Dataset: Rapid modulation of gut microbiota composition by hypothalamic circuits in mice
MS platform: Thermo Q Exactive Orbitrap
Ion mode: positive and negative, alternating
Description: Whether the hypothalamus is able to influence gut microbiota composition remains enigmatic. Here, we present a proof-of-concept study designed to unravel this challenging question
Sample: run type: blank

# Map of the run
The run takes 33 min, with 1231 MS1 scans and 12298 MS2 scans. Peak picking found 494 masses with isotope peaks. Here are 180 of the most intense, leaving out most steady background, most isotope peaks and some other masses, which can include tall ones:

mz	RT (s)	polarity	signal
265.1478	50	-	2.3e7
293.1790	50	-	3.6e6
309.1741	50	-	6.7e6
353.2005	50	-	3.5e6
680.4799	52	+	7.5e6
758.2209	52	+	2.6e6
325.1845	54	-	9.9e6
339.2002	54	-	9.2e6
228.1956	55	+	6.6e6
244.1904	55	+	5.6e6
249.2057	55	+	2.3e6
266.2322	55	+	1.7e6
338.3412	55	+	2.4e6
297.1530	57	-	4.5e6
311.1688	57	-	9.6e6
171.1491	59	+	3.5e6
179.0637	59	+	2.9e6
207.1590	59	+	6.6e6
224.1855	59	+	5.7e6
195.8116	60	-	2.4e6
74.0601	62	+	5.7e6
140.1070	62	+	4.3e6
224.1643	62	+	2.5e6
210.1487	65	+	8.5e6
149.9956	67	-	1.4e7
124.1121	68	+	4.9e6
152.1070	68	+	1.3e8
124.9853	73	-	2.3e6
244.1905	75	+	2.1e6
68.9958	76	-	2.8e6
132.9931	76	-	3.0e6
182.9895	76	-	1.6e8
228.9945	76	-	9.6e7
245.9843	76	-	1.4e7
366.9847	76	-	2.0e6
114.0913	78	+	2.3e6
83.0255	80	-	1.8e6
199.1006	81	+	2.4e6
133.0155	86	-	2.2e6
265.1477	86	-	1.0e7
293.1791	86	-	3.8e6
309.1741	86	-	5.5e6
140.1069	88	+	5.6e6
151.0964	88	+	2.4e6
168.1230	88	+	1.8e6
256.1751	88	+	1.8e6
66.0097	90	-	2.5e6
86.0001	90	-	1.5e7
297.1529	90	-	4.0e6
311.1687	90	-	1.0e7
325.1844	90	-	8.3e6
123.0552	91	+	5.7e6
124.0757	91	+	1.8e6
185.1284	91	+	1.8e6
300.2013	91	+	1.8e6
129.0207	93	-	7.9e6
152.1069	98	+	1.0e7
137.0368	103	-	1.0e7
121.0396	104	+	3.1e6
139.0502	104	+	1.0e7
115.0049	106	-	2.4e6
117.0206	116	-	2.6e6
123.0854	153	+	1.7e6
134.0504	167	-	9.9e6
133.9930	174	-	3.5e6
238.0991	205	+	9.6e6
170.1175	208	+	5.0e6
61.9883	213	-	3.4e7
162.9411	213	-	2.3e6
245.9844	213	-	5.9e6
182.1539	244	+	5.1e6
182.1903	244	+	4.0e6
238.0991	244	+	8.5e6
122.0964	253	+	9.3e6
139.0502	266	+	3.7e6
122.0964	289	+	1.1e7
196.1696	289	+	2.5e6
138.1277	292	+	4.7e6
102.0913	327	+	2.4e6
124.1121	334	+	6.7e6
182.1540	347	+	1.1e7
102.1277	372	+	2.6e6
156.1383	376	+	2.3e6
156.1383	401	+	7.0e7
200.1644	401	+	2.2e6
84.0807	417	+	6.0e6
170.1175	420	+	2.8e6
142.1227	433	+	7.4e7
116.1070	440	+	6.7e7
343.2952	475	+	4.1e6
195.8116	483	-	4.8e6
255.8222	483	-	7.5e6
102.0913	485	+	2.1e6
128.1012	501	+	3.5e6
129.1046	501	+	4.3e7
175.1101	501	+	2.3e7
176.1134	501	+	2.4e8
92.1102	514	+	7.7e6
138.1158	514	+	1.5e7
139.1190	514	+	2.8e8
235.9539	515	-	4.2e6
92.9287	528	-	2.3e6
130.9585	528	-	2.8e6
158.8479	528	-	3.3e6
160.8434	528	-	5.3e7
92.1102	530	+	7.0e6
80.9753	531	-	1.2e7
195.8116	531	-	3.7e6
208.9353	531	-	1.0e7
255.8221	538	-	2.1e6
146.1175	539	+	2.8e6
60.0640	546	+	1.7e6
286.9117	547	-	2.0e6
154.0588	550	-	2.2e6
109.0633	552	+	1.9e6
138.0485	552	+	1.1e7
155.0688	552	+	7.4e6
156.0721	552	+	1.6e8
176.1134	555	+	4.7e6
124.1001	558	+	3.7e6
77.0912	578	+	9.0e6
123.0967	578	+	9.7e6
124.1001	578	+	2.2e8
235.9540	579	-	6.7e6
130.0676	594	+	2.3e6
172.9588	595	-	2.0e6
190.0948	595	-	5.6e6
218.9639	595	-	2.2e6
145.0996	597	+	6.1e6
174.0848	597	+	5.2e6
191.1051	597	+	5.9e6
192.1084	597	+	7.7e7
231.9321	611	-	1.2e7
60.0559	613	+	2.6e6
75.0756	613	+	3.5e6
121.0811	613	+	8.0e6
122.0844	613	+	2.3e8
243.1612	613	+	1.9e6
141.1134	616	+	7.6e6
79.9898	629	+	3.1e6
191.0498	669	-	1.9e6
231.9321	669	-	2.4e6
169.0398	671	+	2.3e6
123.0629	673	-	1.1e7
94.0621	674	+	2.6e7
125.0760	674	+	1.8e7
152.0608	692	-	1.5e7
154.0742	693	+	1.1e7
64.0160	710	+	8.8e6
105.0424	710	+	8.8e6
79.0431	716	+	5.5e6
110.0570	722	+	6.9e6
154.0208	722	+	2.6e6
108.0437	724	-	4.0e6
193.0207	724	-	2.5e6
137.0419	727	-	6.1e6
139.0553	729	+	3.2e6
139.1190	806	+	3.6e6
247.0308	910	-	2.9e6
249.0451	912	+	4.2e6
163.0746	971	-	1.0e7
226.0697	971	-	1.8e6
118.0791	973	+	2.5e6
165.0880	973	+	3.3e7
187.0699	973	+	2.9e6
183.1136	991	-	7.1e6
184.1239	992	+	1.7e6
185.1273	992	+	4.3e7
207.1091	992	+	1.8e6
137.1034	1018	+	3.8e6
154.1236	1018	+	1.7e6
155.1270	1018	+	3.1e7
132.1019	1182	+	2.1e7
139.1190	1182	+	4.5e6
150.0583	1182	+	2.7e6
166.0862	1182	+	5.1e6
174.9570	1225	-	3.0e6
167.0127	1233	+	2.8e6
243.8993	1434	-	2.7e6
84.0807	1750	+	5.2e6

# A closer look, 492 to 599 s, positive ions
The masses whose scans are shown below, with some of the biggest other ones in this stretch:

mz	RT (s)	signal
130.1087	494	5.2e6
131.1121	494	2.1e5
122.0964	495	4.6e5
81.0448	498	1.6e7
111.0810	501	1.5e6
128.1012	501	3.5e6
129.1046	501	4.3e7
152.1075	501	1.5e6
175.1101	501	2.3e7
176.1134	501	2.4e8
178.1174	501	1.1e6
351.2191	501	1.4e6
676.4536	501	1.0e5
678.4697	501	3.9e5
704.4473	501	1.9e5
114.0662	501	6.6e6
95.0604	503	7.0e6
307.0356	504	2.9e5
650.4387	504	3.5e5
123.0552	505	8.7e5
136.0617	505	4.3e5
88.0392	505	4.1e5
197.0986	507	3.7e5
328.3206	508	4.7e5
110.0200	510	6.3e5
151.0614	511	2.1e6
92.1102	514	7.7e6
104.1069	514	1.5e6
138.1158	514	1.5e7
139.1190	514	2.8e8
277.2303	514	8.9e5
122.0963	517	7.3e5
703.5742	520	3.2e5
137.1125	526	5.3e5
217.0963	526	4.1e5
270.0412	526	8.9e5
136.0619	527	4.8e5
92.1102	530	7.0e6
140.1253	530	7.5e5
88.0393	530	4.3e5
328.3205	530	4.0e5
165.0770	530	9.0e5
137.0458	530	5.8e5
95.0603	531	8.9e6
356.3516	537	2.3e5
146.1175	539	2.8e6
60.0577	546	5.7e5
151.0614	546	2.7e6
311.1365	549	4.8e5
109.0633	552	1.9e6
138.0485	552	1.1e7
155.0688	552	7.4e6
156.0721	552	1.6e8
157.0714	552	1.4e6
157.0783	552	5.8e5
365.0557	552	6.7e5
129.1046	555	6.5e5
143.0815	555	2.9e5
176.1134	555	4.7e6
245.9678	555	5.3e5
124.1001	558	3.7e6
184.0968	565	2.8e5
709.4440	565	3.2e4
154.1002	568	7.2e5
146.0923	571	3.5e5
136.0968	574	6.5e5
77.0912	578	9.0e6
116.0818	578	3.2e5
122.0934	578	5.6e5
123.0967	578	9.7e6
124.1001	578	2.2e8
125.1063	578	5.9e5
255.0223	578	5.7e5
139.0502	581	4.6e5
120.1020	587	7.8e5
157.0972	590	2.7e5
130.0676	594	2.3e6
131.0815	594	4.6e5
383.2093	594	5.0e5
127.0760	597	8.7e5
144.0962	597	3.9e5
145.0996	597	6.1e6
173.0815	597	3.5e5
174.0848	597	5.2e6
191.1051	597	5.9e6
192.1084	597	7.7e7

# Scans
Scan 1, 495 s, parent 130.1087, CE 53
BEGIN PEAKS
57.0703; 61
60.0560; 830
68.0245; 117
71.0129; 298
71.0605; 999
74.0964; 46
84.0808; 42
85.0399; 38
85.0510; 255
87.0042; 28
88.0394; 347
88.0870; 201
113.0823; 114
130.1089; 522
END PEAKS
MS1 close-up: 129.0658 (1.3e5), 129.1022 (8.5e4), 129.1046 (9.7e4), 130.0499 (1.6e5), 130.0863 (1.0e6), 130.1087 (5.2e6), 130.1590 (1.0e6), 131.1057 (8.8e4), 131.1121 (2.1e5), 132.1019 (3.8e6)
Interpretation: Ion C4H12N5+, likely [M+H]+ of C4H11N5; structure open.
Peak assignments:
  m/z 71.0605 C3H7N2+ loss of CH5N3
  m/z 88.0870 C3H10N3+ loss of CH2N2
  m/z 113.0823 C4H9N4+ loss of NH3
  m/z 130.1089 C4H12N5+ precursor

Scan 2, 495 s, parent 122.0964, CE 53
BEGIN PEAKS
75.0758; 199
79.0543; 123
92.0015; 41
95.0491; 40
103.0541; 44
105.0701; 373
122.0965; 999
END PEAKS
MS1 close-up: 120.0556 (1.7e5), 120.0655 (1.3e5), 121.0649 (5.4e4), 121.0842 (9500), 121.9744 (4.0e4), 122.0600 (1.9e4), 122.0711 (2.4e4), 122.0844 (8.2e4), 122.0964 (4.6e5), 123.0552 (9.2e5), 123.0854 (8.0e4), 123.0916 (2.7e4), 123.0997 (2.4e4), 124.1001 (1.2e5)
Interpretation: Ion formula C8H12N+; adduct and structure open.
Peak assignments:
  m/z 79.0543 C6H7+ loss of C2H5N
  m/z 105.0701 C8H9+ loss of NH3
  m/z 122.0965 C8H12N+ precursor

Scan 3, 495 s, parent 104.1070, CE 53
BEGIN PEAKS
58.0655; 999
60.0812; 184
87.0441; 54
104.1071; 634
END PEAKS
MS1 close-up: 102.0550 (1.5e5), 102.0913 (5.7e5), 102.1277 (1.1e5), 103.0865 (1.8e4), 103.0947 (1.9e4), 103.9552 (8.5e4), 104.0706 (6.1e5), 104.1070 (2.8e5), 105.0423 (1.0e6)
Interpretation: Ion formula C5H14NO+; adduct and structure open.
Peak assignments:
  m/z 58.0655 C3H8N+ loss of C2H6O
  m/z 60.0812 C3H10N+ loss of C2H4O
  m/z 104.1071 C5H14NO+ precursor

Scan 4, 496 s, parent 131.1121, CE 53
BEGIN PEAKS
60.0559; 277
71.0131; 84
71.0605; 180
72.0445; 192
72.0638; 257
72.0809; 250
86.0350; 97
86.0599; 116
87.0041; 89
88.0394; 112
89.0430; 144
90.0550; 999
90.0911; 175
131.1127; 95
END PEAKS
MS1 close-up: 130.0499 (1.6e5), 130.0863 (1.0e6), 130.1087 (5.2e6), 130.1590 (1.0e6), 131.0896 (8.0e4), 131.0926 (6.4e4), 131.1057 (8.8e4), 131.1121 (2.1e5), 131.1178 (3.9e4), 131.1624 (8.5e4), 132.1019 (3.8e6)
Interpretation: Ion formula C4H12N5+; adduct and structure open. The selected precursor is its M+1 isotope peak. The spectrum may be mixed.

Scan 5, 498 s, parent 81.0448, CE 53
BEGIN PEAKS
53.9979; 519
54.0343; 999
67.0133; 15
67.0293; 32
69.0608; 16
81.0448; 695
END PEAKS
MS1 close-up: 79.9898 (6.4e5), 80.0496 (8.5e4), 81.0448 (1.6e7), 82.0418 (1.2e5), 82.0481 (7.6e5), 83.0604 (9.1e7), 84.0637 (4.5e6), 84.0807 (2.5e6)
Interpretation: Ion C4H5N2+, likely [M+H]+ of C4H4N2; structure open.
Peak assignments:
  m/z 54.0343 C3H4N+ loss of HCN
  m/z 81.0448 C4H5N2+ precursor

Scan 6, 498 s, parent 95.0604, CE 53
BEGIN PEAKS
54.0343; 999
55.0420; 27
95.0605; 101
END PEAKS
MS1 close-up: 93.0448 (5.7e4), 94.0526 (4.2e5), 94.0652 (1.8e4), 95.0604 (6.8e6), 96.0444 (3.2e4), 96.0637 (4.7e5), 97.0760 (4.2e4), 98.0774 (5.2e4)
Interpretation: Ion formula C5H7N2+; adduct and structure open.
Peak assignments:
  m/z 54.0343 C3H4N+ loss of C2H3N
  m/z 95.0605 C5H7N2+ precursor

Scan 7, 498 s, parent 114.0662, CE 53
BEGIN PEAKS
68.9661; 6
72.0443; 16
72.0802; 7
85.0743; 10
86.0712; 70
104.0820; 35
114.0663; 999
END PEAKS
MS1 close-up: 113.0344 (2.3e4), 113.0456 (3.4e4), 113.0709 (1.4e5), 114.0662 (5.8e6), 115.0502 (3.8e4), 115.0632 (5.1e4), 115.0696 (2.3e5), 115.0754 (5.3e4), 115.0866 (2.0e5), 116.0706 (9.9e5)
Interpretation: Ion formula C4H8N3O+; adduct and structure open.
Peak assignments:
  m/z 72.0443 C3H6NO+ loss of CH2N2
  m/z 86.0712 C3H8N3+ loss of CO
  m/z 114.0663 C4H8N3O+ precursor
Candidates, with the chance of each:
  Creatinine, Cn1cc(O)nc1N as [M+H]+, p=0.14
  Creatine, CN(CC(=O)O)C(=N)N as [M+H-H2O]+, p=0.12
  other, p=0.74

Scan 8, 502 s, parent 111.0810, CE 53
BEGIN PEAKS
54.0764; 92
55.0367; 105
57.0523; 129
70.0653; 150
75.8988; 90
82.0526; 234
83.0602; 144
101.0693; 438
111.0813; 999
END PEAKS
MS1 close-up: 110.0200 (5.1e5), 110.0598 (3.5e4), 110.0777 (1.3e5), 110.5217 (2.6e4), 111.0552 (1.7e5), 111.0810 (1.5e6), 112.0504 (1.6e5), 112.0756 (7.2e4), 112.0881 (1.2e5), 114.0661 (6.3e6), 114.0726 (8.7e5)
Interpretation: No annotation.

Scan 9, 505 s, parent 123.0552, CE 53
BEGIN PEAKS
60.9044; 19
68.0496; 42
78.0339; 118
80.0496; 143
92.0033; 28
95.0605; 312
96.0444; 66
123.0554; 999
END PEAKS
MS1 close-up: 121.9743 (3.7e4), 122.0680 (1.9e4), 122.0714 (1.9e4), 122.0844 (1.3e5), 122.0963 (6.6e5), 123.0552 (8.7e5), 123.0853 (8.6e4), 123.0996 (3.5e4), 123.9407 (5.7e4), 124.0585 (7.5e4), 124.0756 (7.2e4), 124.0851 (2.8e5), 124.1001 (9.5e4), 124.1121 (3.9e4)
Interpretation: Ion C6H7N2O+, likely [M+H]+ of C6H6N2O; structure open.
Peak assignments:
  m/z 68.0496 C4H6N+ loss of C2HNO
  m/z 78.0339 C5H4N+ loss of CH3NO
  m/z 80.0496 C5H6N+ loss of HNCO
  m/z 95.0605 C5H7N2+ loss of CO
  m/z 96.0444 C5H6NO+ loss of HCN
  m/z 123.0554 C6H7N2O+ precursor
Candidates for C6H6N2O [M+H]+, with the chance of each:
  Nicotinamide, NC(=O)c1cccnc1, p=0.05
  2-amino-4-iminocyclohexa-2,5-dien-1-one, N=C1C=CC(=O)C(N)=C1, p=0.05
  Isonicotinamide, NC(=O)c1ccncc1, p=0.05
  4,5-dihydro-1H-pyrrolo[3,4-b]pyrrol-6-one, O=C1NCc2cc[nH]c21, p=0.03
  other, p=0.82

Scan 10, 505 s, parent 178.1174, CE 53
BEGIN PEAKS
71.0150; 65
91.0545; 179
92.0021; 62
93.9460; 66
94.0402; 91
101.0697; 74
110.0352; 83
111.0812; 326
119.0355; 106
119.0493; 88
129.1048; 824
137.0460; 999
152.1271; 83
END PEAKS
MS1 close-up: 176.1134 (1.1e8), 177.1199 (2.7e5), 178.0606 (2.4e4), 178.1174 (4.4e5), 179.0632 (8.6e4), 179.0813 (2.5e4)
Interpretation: Unknown.

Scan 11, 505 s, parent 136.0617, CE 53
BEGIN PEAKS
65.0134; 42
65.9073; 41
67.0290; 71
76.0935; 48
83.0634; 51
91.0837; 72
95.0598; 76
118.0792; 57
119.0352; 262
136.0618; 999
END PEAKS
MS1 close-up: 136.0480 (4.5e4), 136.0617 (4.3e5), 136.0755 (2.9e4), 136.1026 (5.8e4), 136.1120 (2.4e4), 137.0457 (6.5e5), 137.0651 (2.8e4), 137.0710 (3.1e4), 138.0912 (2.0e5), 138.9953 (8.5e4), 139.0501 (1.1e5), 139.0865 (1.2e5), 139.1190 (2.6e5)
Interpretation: Ion formula C5H6N5+; adduct and structure open.
Peak assignments:
  m/z 65.0134 C3HN2+ loss of C2H5N3
  m/z 67.0290 C3H3N2+ loss of C2H3N3
  m/z 119.0352 C5H3N4+ loss of NH3
  m/z 136.0618 C5H6N5+ precursor

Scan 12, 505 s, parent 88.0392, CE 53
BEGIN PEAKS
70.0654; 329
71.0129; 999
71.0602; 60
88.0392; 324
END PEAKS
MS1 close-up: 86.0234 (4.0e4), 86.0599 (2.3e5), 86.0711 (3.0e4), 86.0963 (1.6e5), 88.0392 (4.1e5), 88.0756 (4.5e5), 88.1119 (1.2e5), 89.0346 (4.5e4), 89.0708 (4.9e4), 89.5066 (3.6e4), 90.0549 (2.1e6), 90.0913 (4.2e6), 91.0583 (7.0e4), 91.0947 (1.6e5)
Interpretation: Ion formula C3H6NO2+; adduct and structure open.
Peak assignments:
  m/z 71.0129 C3H3O2+ loss of NH3
  m/z 88.0392 C3H6NO2+ precursor

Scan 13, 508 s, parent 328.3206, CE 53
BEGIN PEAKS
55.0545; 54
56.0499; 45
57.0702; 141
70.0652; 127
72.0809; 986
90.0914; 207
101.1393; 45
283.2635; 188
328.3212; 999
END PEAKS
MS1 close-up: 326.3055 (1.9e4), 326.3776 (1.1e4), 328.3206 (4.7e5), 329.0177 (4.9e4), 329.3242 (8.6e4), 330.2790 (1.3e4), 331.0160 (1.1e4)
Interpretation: Ion C20H42NO2+, likely [M+H]+ of C20H41NO2; structure open.
Peak assignments:
  m/z 55.0545 C4H7+
  m/z 56.0499 C3H6N+
  m/z 57.0702 C4H9+
  m/z 70.0652 C4H8N+
  m/z 72.0809 C4H10N+
  m/z 90.0914 C4H12NO+
  m/z 283.2635 C18H35O2+ loss of C2H7N
  m/z 328.3212 C20H42NO2+ precursor
Candidates for C20H41NO2 [M+H]+, with the chance of each:
  2-(dimethylamino)ethyl hexadecanoate, CCCCCCCCCCCCCCCC(=O)OCCN(C)C, p=0.16
  1-(dimethylamino)ethyl hexadecanoate, CCCCCCCCCCCCCCCC(=O)OC(C)N(C)C, p=0.09
  other, p=0.75

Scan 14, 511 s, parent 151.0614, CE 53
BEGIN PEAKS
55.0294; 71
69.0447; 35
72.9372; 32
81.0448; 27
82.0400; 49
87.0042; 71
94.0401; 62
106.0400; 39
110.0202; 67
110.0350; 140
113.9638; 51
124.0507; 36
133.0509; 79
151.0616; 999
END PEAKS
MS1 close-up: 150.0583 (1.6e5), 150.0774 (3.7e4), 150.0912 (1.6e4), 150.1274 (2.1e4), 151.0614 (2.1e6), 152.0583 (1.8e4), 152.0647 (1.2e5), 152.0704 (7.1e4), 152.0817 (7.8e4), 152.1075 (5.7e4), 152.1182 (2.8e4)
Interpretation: Ion formula C6H7N4O+; adduct and structure open. Class: Imidazopyrimidines.
Peak assignments:
  m/z 55.0294 C2H3N2+ loss of C4H4N2O
  m/z 69.0447 C3H5N2+ loss of C3H2N2O
  m/z 81.0448 C4H5N2+ loss of C2H2N2O
  m/z 82.0400 C3H4N3+ loss of C3H3NO
  m/z 94.0401 C4H4N3+ loss of C2H3NO
  m/z 106.0400 C5H4N3+ loss of CH3NO
  m/z 110.0350 C4H4N3O+ loss of C2H3N
  m/z 124.0507 C5H6N3O+ loss of HCN
  m/z 133.0509 C6H5N4+ loss of H2O
  m/z 151.0616 C6H7N4O+ precursor

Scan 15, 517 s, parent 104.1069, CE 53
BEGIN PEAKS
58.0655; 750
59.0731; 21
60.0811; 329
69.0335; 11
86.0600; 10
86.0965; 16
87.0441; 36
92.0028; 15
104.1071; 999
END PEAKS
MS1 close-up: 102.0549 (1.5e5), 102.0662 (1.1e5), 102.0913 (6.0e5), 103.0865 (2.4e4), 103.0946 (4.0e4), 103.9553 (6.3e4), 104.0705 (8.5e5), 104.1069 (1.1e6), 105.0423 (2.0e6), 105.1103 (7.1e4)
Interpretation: Ion formula C5H14NO+; adduct and structure open.
Peak assignments:
  m/z 58.0655 C3H8N+ loss of C2H6O
  m/z 60.0811 C3H10N+ loss of C2H4O
  m/z 104.1071 C5H14NO+ precursor

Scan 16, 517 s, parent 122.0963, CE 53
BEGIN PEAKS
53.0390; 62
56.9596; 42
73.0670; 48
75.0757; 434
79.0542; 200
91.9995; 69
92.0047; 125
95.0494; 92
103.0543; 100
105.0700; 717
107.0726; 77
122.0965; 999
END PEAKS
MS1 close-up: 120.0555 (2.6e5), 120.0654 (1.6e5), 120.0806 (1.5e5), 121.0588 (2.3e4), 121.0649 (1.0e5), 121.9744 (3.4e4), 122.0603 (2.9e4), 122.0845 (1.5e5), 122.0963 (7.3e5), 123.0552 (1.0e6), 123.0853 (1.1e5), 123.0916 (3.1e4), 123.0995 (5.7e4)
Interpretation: Ion formula C8H12N+; adduct and structure open.
Peak assignments:
  m/z 53.0390 C4H5+ loss of C4H7N
  m/z 79.0542 C6H7+ loss of C2H5N
  m/z 105.0700 C8H9+ loss of NH3
  m/z 122.0965 C8H12N+ precursor

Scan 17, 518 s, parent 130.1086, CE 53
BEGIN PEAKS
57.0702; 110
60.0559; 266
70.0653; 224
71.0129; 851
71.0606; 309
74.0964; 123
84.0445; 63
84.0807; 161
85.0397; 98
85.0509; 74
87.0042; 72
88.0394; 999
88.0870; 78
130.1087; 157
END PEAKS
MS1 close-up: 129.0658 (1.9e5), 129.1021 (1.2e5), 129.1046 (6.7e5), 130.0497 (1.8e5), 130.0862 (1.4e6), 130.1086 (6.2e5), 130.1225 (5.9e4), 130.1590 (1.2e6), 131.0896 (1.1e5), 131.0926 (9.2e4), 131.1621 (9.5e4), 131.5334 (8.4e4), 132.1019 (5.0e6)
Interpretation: Ion C4H12N5+, likely [M+H]+ of C4H11N5; structure open. Much of the strong signal is not assigned to this ion. The spectrum may be mixed.

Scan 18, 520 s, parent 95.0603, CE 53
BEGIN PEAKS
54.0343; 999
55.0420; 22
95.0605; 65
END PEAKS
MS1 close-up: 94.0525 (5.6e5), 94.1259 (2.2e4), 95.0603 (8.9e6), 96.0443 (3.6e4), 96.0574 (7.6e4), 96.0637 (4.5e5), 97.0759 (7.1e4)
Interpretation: Ion formula C5H7N2+; adduct and structure open.
Peak assignments:
  m/z 54.0343 C3H4N+ loss of C2H3N
  m/z 95.0605 C5H7N2+ precursor

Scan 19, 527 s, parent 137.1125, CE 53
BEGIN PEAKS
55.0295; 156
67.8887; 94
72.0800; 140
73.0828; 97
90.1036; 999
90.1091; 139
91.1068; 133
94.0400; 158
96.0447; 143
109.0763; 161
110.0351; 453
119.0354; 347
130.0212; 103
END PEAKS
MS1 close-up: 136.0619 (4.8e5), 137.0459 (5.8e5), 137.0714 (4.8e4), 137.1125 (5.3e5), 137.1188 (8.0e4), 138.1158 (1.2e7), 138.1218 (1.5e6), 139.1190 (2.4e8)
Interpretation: No annotation. The spectrum may be mixed.

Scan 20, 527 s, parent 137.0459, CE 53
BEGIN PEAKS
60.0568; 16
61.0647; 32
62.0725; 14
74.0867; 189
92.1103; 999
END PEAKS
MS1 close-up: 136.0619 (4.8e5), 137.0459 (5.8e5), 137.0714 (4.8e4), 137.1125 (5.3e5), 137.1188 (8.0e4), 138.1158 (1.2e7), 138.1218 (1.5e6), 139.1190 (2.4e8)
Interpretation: Tentative composition C5H5N4O+. Much of the strong signal is not assigned to this ion. The spectrum may be mixed.

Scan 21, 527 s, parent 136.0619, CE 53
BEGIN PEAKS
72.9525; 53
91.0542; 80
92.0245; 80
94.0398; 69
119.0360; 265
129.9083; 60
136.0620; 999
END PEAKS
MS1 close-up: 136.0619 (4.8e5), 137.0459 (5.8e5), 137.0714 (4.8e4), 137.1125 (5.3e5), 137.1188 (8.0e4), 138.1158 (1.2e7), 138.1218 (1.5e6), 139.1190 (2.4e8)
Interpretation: Ion formula C5H6N5+; adduct and structure open.
Peak assignments:
  m/z 92.0245 C4H2N3+ loss of CH4N2
  m/z 94.0398 C4H4N3+ loss of CH2N2
  m/z 119.0360 C5H3N4+ loss of NH3
  m/z 136.0620 C5H6N5+ precursor

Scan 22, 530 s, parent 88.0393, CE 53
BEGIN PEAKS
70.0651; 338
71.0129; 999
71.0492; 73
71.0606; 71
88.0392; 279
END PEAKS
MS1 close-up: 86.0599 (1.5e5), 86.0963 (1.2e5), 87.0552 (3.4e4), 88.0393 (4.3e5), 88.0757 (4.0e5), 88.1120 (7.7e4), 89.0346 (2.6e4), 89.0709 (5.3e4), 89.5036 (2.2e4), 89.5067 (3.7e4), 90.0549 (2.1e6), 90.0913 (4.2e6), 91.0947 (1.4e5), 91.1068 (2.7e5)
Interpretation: Ion formula C3H6NO2+; adduct and structure open.
Peak assignments:
  m/z 71.0129 C3H3O2+ loss of NH3
  m/z 88.0392 C3H6NO2+ precursor

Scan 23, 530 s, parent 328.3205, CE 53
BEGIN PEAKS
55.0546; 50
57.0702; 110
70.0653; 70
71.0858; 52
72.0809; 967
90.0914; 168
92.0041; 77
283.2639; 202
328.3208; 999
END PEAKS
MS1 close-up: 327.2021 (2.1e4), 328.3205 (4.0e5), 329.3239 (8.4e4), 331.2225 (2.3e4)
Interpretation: Ion C20H42NO2+, likely [M+H]+ of C20H41NO2; structure open.
Peak assignments:
  m/z 55.0546 C4H7+
  m/z 57.0702 C4H9+
  m/z 70.0653 C4H8N+
  m/z 71.0858 C5H11+
  m/z 72.0809 C4H10N+
  m/z 90.0914 C4H12NO+
  m/z 283.2639 C18H35O2+ loss of C2H7N
  m/z 328.3208 C20H42NO2+ precursor
Candidates for C20H41NO2 [M+H]+, with the chance of each:
  2-(dimethylamino)ethyl hexadecanoate, CCCCCCCCCCCCCCCC(=O)OCCN(C)C, p=0.16
  1-(dimethylamino)ethyl hexadecanoate, CCCCCCCCCCCCCCCC(=O)OC(C)N(C)C, p=0.09
  other, p=0.75

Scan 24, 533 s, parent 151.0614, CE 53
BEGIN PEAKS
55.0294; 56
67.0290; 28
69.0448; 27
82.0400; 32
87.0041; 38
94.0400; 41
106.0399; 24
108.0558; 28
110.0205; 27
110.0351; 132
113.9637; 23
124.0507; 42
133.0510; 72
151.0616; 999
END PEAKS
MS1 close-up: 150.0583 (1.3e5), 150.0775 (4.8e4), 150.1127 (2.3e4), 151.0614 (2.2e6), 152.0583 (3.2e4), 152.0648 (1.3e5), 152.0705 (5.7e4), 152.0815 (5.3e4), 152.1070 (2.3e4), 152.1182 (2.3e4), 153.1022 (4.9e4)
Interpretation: Ion formula C6H7N4O+; adduct and structure open.
Peak assignments:
  m/z 55.0294 C2H3N2+ loss of C4H4N2O
  m/z 67.0290 C3H3N2+ loss of C3H4N2O
  m/z 69.0448 C3H5N2+ loss of C3H2N2O
  m/z 82.0400 C3H4N3+ loss of C3H3NO
  m/z 94.0400 C4H4N3+ loss of C2H3NO
  m/z 106.0399 C5H4N3+ loss of CH3NO
  m/z 108.0558 C5H6N3+ loss of HNCO
  m/z 110.0351 C4H4N3O+ loss of C2H3N
  m/z 124.0507 C5H6N3O+ loss of HCN
  m/z 133.0510 C6H5N4+ loss of H2O
  m/z 151.0616 C6H7N4O+ precursor

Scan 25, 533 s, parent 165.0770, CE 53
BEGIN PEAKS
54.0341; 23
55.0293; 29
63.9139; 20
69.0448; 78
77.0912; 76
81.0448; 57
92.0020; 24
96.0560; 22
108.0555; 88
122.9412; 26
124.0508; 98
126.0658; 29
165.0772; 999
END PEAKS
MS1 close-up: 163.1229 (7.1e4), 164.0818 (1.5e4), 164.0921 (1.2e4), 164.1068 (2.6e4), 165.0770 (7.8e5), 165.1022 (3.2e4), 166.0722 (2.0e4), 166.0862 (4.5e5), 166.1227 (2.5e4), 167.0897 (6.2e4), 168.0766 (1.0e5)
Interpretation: Ion formula C7H9N4O+; adduct and structure open.
Peak assignments:
  m/z 54.0341 C3H4N+
  m/z 55.0293 C2H3N2+
  m/z 69.0448 C3H5N2+ loss of C4H4N2O
  m/z 81.0448 C4H5N2+ loss of C3H4N2O
  m/z 96.0560 C4H6N3+ loss of C3H3NO
  m/z 108.0555 C5H6N3+ loss of C2H3NO
  m/z 124.0508 C5H6N3O+ loss of C2H3N
  m/z 126.0658 C5H8N3O+ loss of C2HN
  m/z 165.0772 C7H9N4O+ precursor

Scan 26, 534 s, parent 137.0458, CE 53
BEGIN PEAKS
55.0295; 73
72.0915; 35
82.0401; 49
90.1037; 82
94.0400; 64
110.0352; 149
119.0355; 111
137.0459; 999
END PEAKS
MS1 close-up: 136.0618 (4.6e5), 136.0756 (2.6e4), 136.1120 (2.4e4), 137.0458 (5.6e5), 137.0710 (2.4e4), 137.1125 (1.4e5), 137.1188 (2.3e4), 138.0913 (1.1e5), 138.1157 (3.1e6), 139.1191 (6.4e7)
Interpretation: Ion C5H5N4O+, likely [M+H]+ of C5H4N4O; structure open.
Peak assignments:
  m/z 55.0295 C2H3N2+ loss of C3H2N2O
  m/z 82.0401 C3H4N3+ loss of C2HNO
  m/z 94.0400 C4H4N3+ loss of HNCO
  m/z 110.0352 C4H4N3O+ loss of HCN
  m/z 119.0355 C5H3N4+ loss of H2O
  m/z 137.0459 C5H5N4O+ precursor
Candidates for C5H4N4O [M+H]+, with the chance of each:
  Allopurinol, Oc1ncnc2n[nH]cc12, p=0.11
  other, p=0.89

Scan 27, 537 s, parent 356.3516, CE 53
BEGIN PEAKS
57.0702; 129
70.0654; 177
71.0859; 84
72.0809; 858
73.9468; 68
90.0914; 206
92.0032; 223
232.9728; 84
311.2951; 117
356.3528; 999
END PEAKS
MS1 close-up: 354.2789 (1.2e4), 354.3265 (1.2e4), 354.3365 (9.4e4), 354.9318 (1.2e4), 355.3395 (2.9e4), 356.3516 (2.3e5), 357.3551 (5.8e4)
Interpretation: Ion C22H46NO2+, likely [M+H]+ of C22H45NO2; structure open. Class: Fatty Acyls.
Peak assignments:
  m/z 57.0702 C4H9+
  m/z 70.0654 C4H8N+
  m/z 71.0859 C5H11+
  m/z 72.0809 C4H10N+
  m/z 90.0914 C4H12NO+
  m/z 311.2951 C20H39O2+ loss of C2H7N
  m/z 356.3528 C22H46NO2+ precursor
Candidates for C22H45NO2 [M+H]+, with the chance of each:
  2-(dimethylamino)ethyl octadecanoate, CCCCCCCCCCCCCCCCCC(=O)OCCN(C)C, p=0.28
  1-(dimethylamino)ethyl octadecanoate, CCCCCCCCCCCCCCCCCC(=O)OC(C)N(C)C, p=0.04
  other, p=0.68

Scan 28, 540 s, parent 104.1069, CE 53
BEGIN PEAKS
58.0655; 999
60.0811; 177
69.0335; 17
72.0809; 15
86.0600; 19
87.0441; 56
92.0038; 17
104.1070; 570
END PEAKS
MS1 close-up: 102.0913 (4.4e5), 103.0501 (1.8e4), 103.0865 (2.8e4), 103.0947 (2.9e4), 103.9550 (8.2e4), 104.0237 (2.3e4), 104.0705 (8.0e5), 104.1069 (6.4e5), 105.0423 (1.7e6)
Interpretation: Ion formula C5H14NO+; adduct and structure open.
Peak assignments:
  m/z 58.0655 C3H8N+ loss of C2H6O
  m/z 60.0811 C3H10N+ loss of C2H4O
  m/z 104.1070 C5H14NO+ precursor

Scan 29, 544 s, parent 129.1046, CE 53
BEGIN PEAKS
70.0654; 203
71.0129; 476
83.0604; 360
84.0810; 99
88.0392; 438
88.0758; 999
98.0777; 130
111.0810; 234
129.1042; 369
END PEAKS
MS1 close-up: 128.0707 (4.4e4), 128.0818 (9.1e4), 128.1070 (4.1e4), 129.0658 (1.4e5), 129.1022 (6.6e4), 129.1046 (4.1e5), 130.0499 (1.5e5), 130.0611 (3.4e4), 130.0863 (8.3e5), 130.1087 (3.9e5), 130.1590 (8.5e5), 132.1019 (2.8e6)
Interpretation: Unknown.

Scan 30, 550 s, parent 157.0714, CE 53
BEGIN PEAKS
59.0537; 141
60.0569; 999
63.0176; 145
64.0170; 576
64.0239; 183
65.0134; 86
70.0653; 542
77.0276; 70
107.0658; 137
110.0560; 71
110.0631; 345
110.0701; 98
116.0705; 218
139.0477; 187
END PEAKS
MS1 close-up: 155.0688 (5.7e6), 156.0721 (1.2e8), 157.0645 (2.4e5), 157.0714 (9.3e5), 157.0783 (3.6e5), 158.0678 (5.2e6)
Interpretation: Not annotated.

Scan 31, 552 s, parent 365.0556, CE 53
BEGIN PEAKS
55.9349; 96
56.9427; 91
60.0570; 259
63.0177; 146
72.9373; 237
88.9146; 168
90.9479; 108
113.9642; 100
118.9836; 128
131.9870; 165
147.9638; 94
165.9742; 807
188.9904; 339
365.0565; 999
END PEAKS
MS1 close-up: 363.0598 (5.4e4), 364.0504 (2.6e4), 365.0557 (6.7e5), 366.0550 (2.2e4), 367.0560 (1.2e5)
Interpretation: Reads as inorganic or metal-containing ion.

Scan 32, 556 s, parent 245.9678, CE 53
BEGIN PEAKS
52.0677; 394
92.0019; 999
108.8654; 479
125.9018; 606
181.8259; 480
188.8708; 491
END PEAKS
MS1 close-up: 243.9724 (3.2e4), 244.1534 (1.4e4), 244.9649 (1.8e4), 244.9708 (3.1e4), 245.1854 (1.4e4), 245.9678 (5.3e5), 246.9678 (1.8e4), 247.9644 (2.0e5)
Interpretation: Reads as inorganic or metal-containing ion.

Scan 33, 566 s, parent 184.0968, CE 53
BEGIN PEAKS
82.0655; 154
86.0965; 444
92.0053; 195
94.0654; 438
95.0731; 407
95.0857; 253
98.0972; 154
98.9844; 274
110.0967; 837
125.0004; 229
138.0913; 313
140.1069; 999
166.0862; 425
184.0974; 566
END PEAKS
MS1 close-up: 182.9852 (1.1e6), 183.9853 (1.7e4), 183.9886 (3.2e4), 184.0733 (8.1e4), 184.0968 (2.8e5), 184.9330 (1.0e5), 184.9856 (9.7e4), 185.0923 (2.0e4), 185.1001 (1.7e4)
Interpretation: Ion formula C9H14NO3+; adduct and structure open.
Peak assignments:
  m/z 82.0655 C5H8N+
  m/z 86.0965 C5H12N+ loss of C4H2O3
  m/z 94.0654 C6H8N+ loss of C3H6O3
  m/z 95.0857 C7H11+ loss of C2H3NO3
  m/z 98.0972 C6H12N+ loss of C3H2O3
  m/z 110.0967 C7H12N+ loss of C2H2O3
  m/z 138.0913 C8H12NO+ loss of CH2O2
  m/z 140.1069 C8H14NO+ loss of CO2
  m/z 166.0862 C9H12NO2+ loss of H2O
  m/z 184.0974 C9H14NO3+ precursor

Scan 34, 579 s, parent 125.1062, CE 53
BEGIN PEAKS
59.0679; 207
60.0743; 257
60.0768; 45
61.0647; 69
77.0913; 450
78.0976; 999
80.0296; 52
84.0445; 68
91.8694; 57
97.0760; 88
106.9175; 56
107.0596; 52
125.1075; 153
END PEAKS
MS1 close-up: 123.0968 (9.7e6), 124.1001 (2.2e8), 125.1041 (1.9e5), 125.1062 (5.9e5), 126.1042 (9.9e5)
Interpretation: Unassigned.

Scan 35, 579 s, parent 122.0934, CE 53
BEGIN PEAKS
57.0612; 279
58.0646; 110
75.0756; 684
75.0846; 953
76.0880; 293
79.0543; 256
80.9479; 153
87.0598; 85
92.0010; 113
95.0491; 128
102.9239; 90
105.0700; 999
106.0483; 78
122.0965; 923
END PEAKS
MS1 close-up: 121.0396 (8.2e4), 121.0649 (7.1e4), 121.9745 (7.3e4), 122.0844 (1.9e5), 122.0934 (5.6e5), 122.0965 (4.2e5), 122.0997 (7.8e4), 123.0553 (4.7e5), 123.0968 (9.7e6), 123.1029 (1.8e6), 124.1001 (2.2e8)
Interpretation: Unknown. The spectrum may be mixed.

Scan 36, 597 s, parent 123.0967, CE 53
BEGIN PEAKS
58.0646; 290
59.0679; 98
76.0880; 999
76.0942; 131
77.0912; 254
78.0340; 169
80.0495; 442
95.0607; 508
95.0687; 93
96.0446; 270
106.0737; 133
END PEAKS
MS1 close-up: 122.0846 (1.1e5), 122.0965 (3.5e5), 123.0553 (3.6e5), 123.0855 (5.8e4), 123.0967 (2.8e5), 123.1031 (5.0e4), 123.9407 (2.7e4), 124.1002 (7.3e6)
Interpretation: Unknown. The spectrum may be mixed.

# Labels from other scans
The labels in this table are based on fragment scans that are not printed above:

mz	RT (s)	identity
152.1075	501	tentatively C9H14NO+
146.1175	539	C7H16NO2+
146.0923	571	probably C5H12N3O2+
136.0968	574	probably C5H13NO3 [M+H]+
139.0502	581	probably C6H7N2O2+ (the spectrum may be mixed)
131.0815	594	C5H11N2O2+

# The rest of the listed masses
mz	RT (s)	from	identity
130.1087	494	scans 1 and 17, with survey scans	probably an isotope peak of 129.1046, and not the ion that its scan alone suggests
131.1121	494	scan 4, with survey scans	probably an isotope peak of 129.1046
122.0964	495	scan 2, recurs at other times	C8H12N+ (perhaps background, or a peak's tail)
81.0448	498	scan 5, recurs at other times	probably C4H4N2 [M+H]+ (perhaps background, or a peak's tail)
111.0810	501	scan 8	no label
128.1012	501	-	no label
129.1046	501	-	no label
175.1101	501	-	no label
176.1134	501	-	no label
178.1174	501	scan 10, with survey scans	probably an isotope peak of 176.1134
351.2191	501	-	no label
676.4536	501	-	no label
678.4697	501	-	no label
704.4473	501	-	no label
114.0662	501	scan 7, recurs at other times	C4H8N3O+ (perhaps background, or a peak's tail)
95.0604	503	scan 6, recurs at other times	C5H7N2+ (perhaps background, or a peak's tail)
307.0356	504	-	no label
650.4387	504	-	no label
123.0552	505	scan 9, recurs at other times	probably C6H6N2O [M+H]+ (perhaps background, or a peak's tail)
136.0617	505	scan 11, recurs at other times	C5H6N5+ (perhaps background, or a peak's tail)
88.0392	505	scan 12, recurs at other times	C3H6NO2+ (perhaps background, or a peak's tail)
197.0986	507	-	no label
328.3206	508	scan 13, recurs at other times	probably C20H41NO2 [M+H]+ (perhaps background, or a peak's tail)
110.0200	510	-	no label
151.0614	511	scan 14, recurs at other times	C6H7N4O+ (perhaps background, or a peak's tail)
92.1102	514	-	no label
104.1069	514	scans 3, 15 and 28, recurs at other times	C5H14NO+ (perhaps background, or a peak's tail)
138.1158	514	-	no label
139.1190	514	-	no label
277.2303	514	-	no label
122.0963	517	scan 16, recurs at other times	C8H12N+ (perhaps background, or a peak's tail)
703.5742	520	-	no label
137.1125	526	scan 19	no label
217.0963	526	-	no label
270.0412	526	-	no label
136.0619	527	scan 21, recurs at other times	C5H6N5+ (perhaps background, or a peak's tail)
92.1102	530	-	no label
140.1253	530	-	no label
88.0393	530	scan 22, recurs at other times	C3H6NO2+ (perhaps background, or a peak's tail)
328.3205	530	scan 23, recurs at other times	probably C20H41NO2 [M+H]+ (perhaps background, or a peak's tail)
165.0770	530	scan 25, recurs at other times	C7H9N4O+ (perhaps background, or a peak's tail)
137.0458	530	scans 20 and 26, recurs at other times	probably C5H4N4O [M+H]+ (perhaps background, or a peak's tail)
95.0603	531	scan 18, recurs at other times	C5H7N2+ (perhaps background, or a peak's tail)
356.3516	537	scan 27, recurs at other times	probably C22H45NO2 [M+H]+ (perhaps background, or a peak's tail)
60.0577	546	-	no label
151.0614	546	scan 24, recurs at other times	C6H7N4O+ (perhaps background, or a peak's tail)
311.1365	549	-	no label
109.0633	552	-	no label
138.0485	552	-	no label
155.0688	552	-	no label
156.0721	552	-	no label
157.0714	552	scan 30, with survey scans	probably an isotope peak of 156.0721
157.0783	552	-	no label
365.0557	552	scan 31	probably an inorganic or metal-containing ion
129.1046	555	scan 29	no label
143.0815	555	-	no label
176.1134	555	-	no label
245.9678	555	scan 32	probably an inorganic or metal-containing ion
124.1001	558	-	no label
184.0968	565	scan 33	C9H14NO3+
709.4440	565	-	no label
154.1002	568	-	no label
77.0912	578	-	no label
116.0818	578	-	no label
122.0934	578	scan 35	no label
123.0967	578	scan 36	no label
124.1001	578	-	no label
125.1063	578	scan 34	no label
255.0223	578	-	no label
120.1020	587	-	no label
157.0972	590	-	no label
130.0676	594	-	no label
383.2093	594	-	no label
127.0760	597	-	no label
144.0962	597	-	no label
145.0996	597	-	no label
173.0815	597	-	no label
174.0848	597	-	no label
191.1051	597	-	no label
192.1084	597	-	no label